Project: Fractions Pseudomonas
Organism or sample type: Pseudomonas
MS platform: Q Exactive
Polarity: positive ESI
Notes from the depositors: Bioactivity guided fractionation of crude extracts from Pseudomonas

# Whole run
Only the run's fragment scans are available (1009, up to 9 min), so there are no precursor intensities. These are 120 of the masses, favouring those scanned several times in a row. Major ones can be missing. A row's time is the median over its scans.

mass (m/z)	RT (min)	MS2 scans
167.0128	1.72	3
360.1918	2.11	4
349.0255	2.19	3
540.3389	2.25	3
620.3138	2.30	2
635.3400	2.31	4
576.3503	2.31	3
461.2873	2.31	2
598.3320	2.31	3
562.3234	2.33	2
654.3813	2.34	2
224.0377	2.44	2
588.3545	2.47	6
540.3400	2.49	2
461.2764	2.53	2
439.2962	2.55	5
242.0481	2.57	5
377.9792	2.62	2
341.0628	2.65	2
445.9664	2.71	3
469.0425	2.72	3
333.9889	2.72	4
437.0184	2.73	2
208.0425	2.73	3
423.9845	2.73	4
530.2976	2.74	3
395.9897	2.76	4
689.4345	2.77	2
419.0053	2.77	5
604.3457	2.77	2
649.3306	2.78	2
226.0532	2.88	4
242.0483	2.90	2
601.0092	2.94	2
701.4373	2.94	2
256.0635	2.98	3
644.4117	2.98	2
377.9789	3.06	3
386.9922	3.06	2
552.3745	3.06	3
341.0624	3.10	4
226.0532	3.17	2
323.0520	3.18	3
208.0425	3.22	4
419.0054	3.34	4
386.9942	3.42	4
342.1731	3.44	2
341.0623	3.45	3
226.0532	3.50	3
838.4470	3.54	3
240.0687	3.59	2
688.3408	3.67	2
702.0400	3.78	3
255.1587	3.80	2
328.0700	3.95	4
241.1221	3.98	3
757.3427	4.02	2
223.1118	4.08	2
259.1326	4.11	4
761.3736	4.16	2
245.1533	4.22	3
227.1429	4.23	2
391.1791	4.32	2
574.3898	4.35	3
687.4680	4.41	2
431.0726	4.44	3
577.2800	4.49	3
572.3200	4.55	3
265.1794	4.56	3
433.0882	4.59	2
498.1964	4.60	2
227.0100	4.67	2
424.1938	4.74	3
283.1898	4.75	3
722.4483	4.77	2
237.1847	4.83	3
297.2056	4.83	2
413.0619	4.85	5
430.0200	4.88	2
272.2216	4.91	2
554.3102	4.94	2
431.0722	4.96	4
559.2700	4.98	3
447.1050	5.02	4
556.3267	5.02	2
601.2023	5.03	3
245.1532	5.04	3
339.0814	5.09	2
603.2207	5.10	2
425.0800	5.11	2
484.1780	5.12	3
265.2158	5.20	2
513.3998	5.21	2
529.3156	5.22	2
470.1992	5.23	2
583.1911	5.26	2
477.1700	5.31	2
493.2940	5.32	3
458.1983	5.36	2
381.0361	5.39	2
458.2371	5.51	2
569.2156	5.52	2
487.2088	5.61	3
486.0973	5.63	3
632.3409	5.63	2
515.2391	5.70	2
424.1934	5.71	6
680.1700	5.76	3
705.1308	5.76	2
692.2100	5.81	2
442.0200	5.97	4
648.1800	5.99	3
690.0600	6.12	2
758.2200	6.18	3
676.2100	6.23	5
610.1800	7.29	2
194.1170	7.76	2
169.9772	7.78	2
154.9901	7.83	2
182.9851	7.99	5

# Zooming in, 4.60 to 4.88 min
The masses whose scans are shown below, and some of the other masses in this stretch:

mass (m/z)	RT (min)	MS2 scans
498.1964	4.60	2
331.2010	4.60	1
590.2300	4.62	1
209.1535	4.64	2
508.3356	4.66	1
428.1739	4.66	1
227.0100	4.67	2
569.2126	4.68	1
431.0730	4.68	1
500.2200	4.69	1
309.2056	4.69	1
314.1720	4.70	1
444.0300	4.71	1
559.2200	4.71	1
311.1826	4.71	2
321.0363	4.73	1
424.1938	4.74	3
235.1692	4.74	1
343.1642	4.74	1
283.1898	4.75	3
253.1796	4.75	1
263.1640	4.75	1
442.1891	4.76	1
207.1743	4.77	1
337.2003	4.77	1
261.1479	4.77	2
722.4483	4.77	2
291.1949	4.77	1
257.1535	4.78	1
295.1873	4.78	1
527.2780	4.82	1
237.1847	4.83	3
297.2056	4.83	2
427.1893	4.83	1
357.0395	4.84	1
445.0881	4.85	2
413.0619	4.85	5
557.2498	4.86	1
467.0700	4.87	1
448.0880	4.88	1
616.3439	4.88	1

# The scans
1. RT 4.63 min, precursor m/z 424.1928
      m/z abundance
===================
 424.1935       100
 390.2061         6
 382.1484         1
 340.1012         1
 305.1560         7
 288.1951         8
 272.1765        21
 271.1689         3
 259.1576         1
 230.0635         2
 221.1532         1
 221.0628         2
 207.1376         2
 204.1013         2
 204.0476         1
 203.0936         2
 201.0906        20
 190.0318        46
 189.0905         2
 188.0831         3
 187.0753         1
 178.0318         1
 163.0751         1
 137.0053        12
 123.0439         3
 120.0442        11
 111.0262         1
Neutral losses: H2S to 390.2061. Candidate ion formulas, none certain: C25H30NO3S+ 0.52. Top candidate: [M+H]+ of C25H29NO3S. Assuming C25H30NO3S+: peaks explained: 390.2061 C25H28NO3+, 305.1560 C18H25O2S+, 288.1951 C18H26NO2+, 271.1689 C18H23O2+, 230.0635 C13H12NOS+, 207.1376 C13H19O2+, 201.0906 C13H13O2+, 190.0318 C10H8NOS+, 137.0053 C7H5OS+, 123.0439 C7H7O2+, 120.0442 C7H6NO+. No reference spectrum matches.

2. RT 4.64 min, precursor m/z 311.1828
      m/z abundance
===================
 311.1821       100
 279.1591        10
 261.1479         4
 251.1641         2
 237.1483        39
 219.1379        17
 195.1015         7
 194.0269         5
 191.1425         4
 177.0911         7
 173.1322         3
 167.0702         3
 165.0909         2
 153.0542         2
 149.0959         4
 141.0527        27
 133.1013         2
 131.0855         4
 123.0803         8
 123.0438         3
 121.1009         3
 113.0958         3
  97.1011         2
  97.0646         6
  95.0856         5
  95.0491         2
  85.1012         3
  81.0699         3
Ion C15H28NaO5+, likely [M+Na]+ of C15H28O5; structure open. Confidence 0.82.
Peak assignments:
  81.0699 C6H9+
  85.1012 C6H13+
  95.0491 C6H7O+
  95.0856 C7H11+
  97.0646 C6H9O+
  97.1011 C7H13+
  113.0958 C7H13O+ (loss of C8H15NaO4)
  121.1009 C9H13+
  123.0438 C7H7O2+
  123.0803 C8H11O+
  131.0855 C10H11+
  133.1013 C10H13+
  141.0527 C5H10NaO3+ (loss of C10H18O2)
  149.0959 C10H13O+
  153.0542 C8H9O3+
  165.0909 C10H13O2+
  167.0702 C9H11O3+
  173.1322 C13H17+
  191.1425 C13H19O+
  219.1379 C14H19O2+
  237.1483 C14H21O3+
  251.1641 C15H23O3+
  311.1821 precursor

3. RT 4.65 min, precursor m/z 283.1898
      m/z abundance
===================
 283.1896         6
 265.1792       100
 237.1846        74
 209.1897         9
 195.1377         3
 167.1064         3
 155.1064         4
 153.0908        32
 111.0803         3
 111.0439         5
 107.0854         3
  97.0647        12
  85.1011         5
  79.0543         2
Composition C16H27O4+; not identified further. Confidence 1.00.
Peak assignments:
  85.1011 C6H13+ (loss of C10H14O4)
  97.0647 C6H9O+ (loss of C10H18O3)
  111.0439 C6H7O2+ (loss of C10H20O2)
  153.0908 C9H13O2+ (loss of C7H14O2)
  155.1064 C9H15O2+ (loss of C7H12O2)
  209.1897 C14H25O+ (loss of C2H2O3)
  237.1846 C15H25O2+ (loss of CH2O2)
  265.1792 C16H25O3+ (loss of H2O)
  283.1896 precursor

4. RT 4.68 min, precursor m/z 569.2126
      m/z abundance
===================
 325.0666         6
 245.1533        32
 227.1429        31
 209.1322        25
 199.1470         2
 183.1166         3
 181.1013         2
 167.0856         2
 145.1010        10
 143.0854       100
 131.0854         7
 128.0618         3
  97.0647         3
Small ions: 145.1010 C11H13+, 143.0854 C11H11+, 131.0854 C10H11+. Candidate ion formulas, none certain: C29H33N2O10+ 0.24. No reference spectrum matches.

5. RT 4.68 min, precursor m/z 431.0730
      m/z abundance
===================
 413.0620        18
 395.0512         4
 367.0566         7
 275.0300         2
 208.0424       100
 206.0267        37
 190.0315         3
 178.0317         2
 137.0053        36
Ion C20H19N2O5S2+, likely [M+H]+ of C20H18N2O5S2; structure open. Confidence 0.91.
Peak assignments:
  137.0053 C7H5OS+
  206.0267 C10H8NO2S+
  208.0424 C10H10NO2S+
  367.0566 C19H15N2O2S2+ (loss of CH2O2 + H2O)
  395.0512 C20H15N2O3S2+ (loss of 2 H2O)
  413.0620 C20H17N2O4S2+ (loss of H2O)

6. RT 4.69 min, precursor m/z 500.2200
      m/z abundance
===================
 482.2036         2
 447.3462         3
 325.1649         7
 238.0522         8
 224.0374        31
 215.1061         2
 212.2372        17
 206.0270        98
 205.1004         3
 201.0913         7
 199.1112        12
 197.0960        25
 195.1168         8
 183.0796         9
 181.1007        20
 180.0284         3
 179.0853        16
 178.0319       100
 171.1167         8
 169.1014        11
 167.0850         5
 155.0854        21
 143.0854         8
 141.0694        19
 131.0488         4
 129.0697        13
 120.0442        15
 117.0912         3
Small ions: 171.1167 C13H15+, 169.1014 C13H13+, 155.0854 C12H11+, 143.0854 C11H11+, 141.0694 C11H9+, 129.0697 C10H9+. Formula: undetermined. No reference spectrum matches.

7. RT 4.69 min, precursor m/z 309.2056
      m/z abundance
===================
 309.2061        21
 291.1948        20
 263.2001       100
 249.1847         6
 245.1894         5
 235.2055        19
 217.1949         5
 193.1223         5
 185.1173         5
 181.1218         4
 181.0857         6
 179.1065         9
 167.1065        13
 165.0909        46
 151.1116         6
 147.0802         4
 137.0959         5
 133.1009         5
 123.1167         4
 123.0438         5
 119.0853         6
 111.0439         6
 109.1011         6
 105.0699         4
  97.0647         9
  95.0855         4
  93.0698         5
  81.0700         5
Best ion formula, uncertain: C18H29O4+. Confidence 0.88.
Peak assignments:
  81.0700 C6H9+
  93.0698 C7H9+
  95.0855 C7H11+
  97.0647 C6H9O+
  109.1011 C8H13+
  111.0439 C6H7O2+ (loss of C12H22O2)
  119.0853 C9H11+ (loss of C9H18O4)
  123.0438 C7H7O2+ (loss of C11H22O2)
  133.1009 C10H13+ (loss of C8H16O4)
  137.0959 C9H13O+ (loss of C9H16O3)
  151.1116 C10H15O+ (loss of C8H14O3)
  165.0909 C10H13O2+ (loss of C8H16O2)
  167.1065 C10H15O2+ (loss of C8H14O2)
  179.1065 C11H15O2+ (loss of C7H14O2)
  181.0857 C10H13O3+ (loss of C8H16O)
  185.1173 C10H17O3+ (loss of C8H12O)
  193.1223 C12H17O2+ (loss of C6H12O2)
  217.1949 C16H25+ (loss of C2H4O4)
  235.2055 C16H27O+ (loss of C2H2O3)
  245.1894 C17H25O+ (loss of CH2O2 + H2O)
  249.1847 C16H25O2+ (loss of C2H4O2)
  263.2001 C17H27O2+ (loss of CH2O2)
  291.1948 C18H27O3+ (loss of H2O)
  309.2061 precursor

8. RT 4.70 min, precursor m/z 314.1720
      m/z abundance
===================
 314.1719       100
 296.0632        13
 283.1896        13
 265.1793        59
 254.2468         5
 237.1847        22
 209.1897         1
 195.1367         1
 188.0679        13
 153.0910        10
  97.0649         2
Best ion formula, uncertain: C17H25NNaO3+. Another ion of the same compound would help confirm this. Confidence 0.83.
Peak assignments:
  153.0910 C9H13O2+ (loss of C8H12NNaO)
  188.0679 C9H11NNaO2+ (loss of C8H14O)
  237.1847 C15H25O2+ (loss of C2NNaO)
  265.1793 C16H25O3+ (loss of CNNa)
  314.1719 precursor

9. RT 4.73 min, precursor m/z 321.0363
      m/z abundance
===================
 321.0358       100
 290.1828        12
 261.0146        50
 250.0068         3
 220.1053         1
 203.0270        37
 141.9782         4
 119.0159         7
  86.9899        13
[M+H]+ of C14H12N2O3S2; a weak lead is COC(=O)C1CSC(c2csc(-c3ccccc3O)n2)=N1 or something close to it. Confidence 0.52. Class: Carboxylic acids and derivatives.
Peak assignments:
  86.9899 C3H3OS+
  119.0159 C4H7O2S+
  141.9782 C5H4NS2+ (loss of C9H9NO3)
  203.0270 C10H7N2OS+ (loss of C4H6O2S)
  261.0146 C12H9N2OS2+ (loss of C2H4O2)
  321.0358 precursor
Possible structures for C14H12N2O3S2 [M+H]+ (probability):
  COC(=O)C1CSC(c2csc(-c3ccccc3O)n2)=N1 (0.42)
  COC(=O)C1CSC(C=Cc2nc3ccc(O)cc3s2)=N1 (0.05)
  something else (0.53)

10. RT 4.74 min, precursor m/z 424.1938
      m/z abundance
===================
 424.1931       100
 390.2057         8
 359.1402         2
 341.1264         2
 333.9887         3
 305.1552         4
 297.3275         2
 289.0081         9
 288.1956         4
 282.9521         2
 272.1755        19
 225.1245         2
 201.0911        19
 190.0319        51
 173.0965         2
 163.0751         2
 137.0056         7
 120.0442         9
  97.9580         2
Neutral losses: H2S to 390.2057. Candidate ion formulas, none certain: C25H30NO3S+ 0.85. Assuming C25H30NO3S+: assigned ions: 390.2057 C25H28NO3+, 305.1552 C18H25O2S+, 288.1956 C18H26NO2+, 201.0911 C13H13O2+, 190.0319 C10H8NOS+, 173.0965 C12H13O+, 163.0751 C10H11O2+, 137.0056 C7H5OS+, 120.0442 C7H6NO+. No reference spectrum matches.

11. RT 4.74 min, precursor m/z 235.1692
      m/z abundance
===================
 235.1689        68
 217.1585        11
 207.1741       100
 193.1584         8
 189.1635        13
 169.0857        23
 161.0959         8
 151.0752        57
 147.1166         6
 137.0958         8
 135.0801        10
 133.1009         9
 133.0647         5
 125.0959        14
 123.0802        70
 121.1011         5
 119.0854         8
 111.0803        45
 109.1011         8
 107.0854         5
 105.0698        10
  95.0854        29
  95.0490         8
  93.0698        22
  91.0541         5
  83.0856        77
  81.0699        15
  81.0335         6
Composition C15H23O2+; not identified further. Confidence 1.00.
Peak assignments:
  81.0335 C5H5O+ (loss of C10H18O)
  81.0699 C6H9+ (loss of C9H14O2)
  83.0856 C6H11+ (loss of C9H12O2)
  91.0541 C7H7+ (loss of C8H16O2)
  93.0698 C7H9+ (loss of C8H14O2)
  95.0490 C6H7O+ (loss of C9H16O)
  95.0854 C7H11+ (loss of C8H12O2)
  105.0698 C8H9+ (loss of C7H14O2)
  107.0854 C8H11+ (loss of C7H12O2)
  109.1011 C8H13+ (loss of C7H10O2)
  111.0803 C7H11O+ (loss of C8H12O)
  119.0854 C9H11+ (loss of C6H12O2)
  121.1011 C9H13+ (loss of C6H10O2)
  123.0802 C8H11O+ (loss of C7H12O)
  125.0959 C8H13O+ (loss of C7H10O)
  133.0647 C9H9O+ (loss of C6H14O)
  133.1009 C10H13+ (loss of C5H10O2)
  135.0801 C9H11O+ (loss of C6H12O)
  137.0958 C9H13O+ (loss of C6H10O)
  147.1166 C11H15+ (loss of C4H8O2)
  151.0752 C9H11O2+ (loss of C6H12)
  161.0959 C11H13O+ (loss of C4H10O)
  189.1635 C14H21+ (loss of CH2O2)
  193.1584 C13H21O+ (loss of C2H2O)
  207.1741 C14H23O+ (loss of CO)
  217.1585 C15H21O+ (loss of H2O)
  235.1689 precursor

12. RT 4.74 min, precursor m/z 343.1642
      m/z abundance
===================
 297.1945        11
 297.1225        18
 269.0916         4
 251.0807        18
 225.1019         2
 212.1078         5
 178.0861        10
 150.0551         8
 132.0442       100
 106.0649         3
[M+H]+ of C19H22N2O4; a weak lead is CCOC(=O)Nc1ccccc1Cc1ccccc1NC(=O)OCC or something close to it. Confidence 0.52. Class: Benzene and substituted derivatives.
Peak assignments:
  132.0442 C8H6NO+
  150.0551 C8H8NO2+ (loss of C11H15NO2)
  178.0861 C10H12NO2+ (loss of C9H11NO2)
  212.1078 C14H14NO+ (loss of C5H9NO3)
  297.1225 C17H17N2O3+ (loss of C2H6O)
Possible structures for C19H22N2O4 [M+H]+ (probability):
  CCOC(=O)Nc1ccccc1Cc1ccccc1NC(=O)OCC (0.32)
  CCOC(=O)Nc1ccc(Cc2ccc(NC(=O)OCC)cc2)cc1 (0.26)
  CCOC(=O)Nc1ccc(Cc2ccccc2NC(=O)OCC)cc1 (0.06)
  something else (0.36)

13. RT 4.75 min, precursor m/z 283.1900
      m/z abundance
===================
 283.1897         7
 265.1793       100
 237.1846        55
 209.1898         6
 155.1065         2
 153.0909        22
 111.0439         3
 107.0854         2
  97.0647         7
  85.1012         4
Composition C16H27O4+; not identified further. Confidence 1.00.
Peak assignments:
  97.0647 C6H9O+ (loss of C10H18O3)
  153.0909 C9H13O2+ (loss of C7H14O2)
  209.1898 C14H25O+ (loss of C2H2O3)
  237.1846 C15H25O2+ (loss of CH2O2)
  265.1793 C16H25O3+ (loss of H2O)
  283.1897 precursor

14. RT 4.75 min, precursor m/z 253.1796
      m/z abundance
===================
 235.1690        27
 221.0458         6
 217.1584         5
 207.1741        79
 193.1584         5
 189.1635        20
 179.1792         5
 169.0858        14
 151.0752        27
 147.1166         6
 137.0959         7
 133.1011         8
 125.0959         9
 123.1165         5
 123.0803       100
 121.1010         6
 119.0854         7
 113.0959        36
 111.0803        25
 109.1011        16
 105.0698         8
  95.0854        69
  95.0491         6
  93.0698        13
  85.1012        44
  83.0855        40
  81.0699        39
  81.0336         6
Ion C15H25O3+, likely [M+H]+ of C15H24O3; structure open. Confidence 0.72.
Peak assignments:
  81.0336 C5H5O+ (loss of C10H20O2)
  81.0699 C6H9+ (loss of C9H16O3)
  83.0855 C6H11+ (loss of C9H14O3)
  85.1012 C6H13+ (loss of C9H12O3)
  93.0698 C7H9+ (loss of C8H16O3)
  95.0491 C6H7O+ (loss of C9H18O2)
  95.0854 C7H11+ (loss of C8H14O3)
  105.0698 C8H9+ (loss of C7H16O3)
  109.1011 C8H13+ (loss of C7H12O3)
  111.0803 C7H11O+ (loss of C8H14O2)
  113.0959 C7H13O+ (loss of C8H12O2)
  119.0854 C9H11+ (loss of C6H14O3)
  121.1010 C9H13+ (loss of C6H12O3)
  123.0803 C8H11O+ (loss of C7H14O2)
  123.1165 C9H15+ (loss of C6H10O3)
  125.0959 C8H13O+ (loss of C7H12O2)
  133.1011 C10H13+ (loss of C5H12O3)
  137.0959 C9H13O+ (loss of C6H12O2)
  147.1166 C11H15+ (loss of C4H10O3)
  151.0752 C9H11O2+ (loss of C6H14O)
  169.0858 C9H13O3+ (loss of C6H12)
  179.1792 C13H23+ (loss of C2H2O3)
  189.1635 C14H21+ (loss of CH2O2 + H2O)
  193.1584 C13H21O+ (loss of C2H4O2)
  207.1741 C14H23O+ (loss of CH2O2)
  217.1584 C15H21O+ (loss of 2 H2O)
  235.1690 C15H23O2+ (loss of H2O)

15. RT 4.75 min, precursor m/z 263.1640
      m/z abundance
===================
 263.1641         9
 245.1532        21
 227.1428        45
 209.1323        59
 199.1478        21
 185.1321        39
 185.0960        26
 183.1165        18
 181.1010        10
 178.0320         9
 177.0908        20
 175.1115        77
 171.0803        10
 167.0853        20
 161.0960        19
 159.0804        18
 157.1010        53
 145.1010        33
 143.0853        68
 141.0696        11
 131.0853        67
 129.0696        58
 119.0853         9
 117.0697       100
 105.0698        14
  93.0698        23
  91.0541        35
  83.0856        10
Level 3: related to the [M+H]+ ion of 4H-Tomentosin, C=C1C(=O)OC2CC(C)C(CCC(C)O)=CCC12, with +C (+12.0000 Da). Likely C16H22O3, observed as [M+H]+. The link is tentative.
Peak assignments:
  91.0541 C7H7+ (loss of C9H16O3)
  93.0698 C7H9+ (loss of C9H14O3)
  105.0698 C8H9+ (loss of C8H14O3)
  117.0697 C9H9+ (loss of C7H14O3)
  119.0853 C9H11+ (loss of C7H12O3)
  129.0696 C10H9+ (loss of C6H14O3)
  131.0853 C10H11+ (loss of C6H12O3)
  141.0696 C11H9+
  143.0853 C11H11+ (loss of C5H12O3)
  145.1010 C11H13+ (loss of C5H10O3)
  157.1010 C12H13+ (loss of C4H10O3)
  159.0804 C11H11O+ (loss of C5H12O2)
  167.0853 C13H11+
  175.1115 C12H15O+ (loss of C4H8O2)
  177.0908 C11H13O2+ (loss of C5H10O)
  185.0960 C13H13O+
  199.1478 C15H19+ (loss of CH2O2 + H2O)
  209.1323 C16H17+ (loss of 3 H2O)
  227.1428 C16H19O+ (loss of 2 H2O)
  245.1532 C16H21O2+ (loss of H2O)
  263.1641 precursor

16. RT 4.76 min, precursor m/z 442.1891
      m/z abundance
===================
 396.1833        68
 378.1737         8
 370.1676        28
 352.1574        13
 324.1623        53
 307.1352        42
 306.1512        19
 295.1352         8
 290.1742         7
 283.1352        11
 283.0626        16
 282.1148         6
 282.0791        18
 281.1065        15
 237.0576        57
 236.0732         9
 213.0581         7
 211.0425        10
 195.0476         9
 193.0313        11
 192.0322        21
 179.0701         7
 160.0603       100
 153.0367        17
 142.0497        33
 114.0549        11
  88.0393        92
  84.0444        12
Ion C21H32NO7S+, likely [M+H]+ of C21H31NO7S; structure open. Confidence 0.88. Class: Carboxylic acids and derivatives.
Peak assignments:
  84.0444 C4H6NO+
  88.0393 C3H6NO2+
  114.0549 C5H8NO2+
  142.0497 C6H8NO3+
  153.0367 C8H9OS+
  160.0603 C6H10NO4+
  179.0701 C10H11O3+
  192.0322 C6H10NO4S+
  193.0313 C10H9O2S+
  195.0476 C10H11O2S+
  211.0425 C10H11O3S+
  213.0581 C10H13O3S+
  236.0732 C12H14NO2S+
  237.0576 C12H13O3S+
  281.1065 C11H21O6S+ (loss of C10H11NO)
  282.0791 C13H16NO4S+ (loss of C8H16O3)
  282.1148 C14H20NO3S+ (loss of C7H12O4)
  283.0626 C13H15O5S+ (loss of C8H17NO2)
  283.1352 C15H23O3S+ (loss of C6H9NO4)
  290.1742 C17H24NO3+ (loss of C4H8O4S)
  295.1352 C16H23O3S+ (loss of C5H9NO4)
  306.1512 C17H24NO2S+ (loss of C4H8O5)
  307.1352 C17H23O3S+ (loss of C4H9NO4)
  324.1623 C17H26NO3S+ (loss of C4H6O4)
  352.1574 C18H26NO4S+ (loss of C3H6O3)
  370.1676 C18H28NO5S+ (loss of C3H4O2)
  378.1737 C20H28NO4S+ (loss of CH2O2 + H2O)
  396.1833 C20H30NO5S+ (loss of CH2O2)

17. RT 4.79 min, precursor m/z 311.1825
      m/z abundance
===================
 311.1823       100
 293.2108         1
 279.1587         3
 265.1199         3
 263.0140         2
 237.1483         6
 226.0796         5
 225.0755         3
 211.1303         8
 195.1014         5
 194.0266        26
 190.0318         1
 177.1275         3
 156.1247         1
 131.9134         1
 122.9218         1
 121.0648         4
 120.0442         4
Best ion formula, uncertain: C15H28NaO5+. A better scan would help confirm this.

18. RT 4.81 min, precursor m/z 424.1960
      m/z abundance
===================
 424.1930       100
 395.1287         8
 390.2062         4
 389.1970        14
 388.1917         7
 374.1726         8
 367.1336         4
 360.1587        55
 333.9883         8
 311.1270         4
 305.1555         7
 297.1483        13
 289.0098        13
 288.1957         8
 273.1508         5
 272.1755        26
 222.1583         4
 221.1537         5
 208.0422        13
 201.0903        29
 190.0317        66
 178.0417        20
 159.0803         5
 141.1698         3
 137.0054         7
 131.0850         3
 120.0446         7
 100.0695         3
Candidate ion formulas, none certain: C25H30NO3S+ 0.10. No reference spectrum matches.

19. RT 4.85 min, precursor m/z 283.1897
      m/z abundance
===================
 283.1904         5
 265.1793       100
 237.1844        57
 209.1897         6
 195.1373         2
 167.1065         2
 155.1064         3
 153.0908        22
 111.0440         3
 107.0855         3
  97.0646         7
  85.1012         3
Ion C16H27O4+, likely [M+H]+ of C16H26O4; structure open. Confidence 1.00.
Peak assignments:
  97.0646 C6H9O+ (loss of C10H18O3)
  153.0908 C9H13O2+ (loss of C7H14O2)
  209.1897 C14H25O+ (loss of C2H2O3)
  237.1844 C15H25O2+ (loss of CH2O2)
  265.1793 C16H25O3+ (loss of H2O)
  283.1904 precursor

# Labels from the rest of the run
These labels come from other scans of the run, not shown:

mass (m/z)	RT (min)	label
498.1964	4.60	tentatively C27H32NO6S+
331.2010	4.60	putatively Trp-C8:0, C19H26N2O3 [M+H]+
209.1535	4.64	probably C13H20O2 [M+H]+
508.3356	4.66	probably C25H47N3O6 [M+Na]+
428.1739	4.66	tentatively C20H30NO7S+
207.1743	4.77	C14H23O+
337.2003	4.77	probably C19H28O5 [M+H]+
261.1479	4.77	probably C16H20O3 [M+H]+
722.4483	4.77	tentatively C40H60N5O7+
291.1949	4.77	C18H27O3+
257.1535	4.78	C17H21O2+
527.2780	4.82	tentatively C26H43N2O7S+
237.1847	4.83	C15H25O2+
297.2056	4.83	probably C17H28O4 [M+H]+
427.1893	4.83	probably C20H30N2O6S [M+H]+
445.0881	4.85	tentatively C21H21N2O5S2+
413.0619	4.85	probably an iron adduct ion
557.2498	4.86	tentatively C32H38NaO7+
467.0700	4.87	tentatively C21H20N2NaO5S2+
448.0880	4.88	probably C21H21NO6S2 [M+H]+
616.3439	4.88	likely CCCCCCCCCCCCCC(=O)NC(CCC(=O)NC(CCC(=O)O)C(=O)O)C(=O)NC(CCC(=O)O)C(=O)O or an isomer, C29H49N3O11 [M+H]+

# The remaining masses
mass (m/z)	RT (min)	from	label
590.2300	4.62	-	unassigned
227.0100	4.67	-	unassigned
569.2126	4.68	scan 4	unassigned
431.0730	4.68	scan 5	probably C20H18N2O5S2 [M+H]+
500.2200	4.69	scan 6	unassigned
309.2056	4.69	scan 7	tentatively C18H29O4+
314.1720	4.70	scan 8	tentatively C17H25NNaO3+
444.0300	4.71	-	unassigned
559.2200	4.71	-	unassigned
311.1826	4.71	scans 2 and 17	probably C15H28O5 [M+Na]+
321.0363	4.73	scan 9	tentatively COC(=O)C1CSC(c2csc(-c3ccccc3O)n2)=N1 or an isomer, C14H12N2O3S2 [M+H]+
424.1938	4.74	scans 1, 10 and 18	unassigned
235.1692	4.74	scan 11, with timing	probably [M+H-H2O]+ of the molecule that gives 253.1796 (C15H24O3)
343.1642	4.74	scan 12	tentatively CCOC(=O)Nc1ccccc1Cc1ccccc1NC(=O)OCC or an isomer, C19H22N2O4 [M+H]+, usually a lab contaminant
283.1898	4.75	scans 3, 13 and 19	probably C16H26O4 [M+H]+
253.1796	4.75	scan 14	probably C15H24O3 [M+H]+
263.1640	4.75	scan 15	probably C16H22O3 [M+H]+
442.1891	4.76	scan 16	probably C21H31NO7S [M+H]+
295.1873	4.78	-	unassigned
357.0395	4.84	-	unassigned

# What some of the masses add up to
- At 4.75 min, 2 masses probably come from one molecule, C15H24O3: 253.1796 [M+H]+ and 235.1692 [M+H-H2O]+.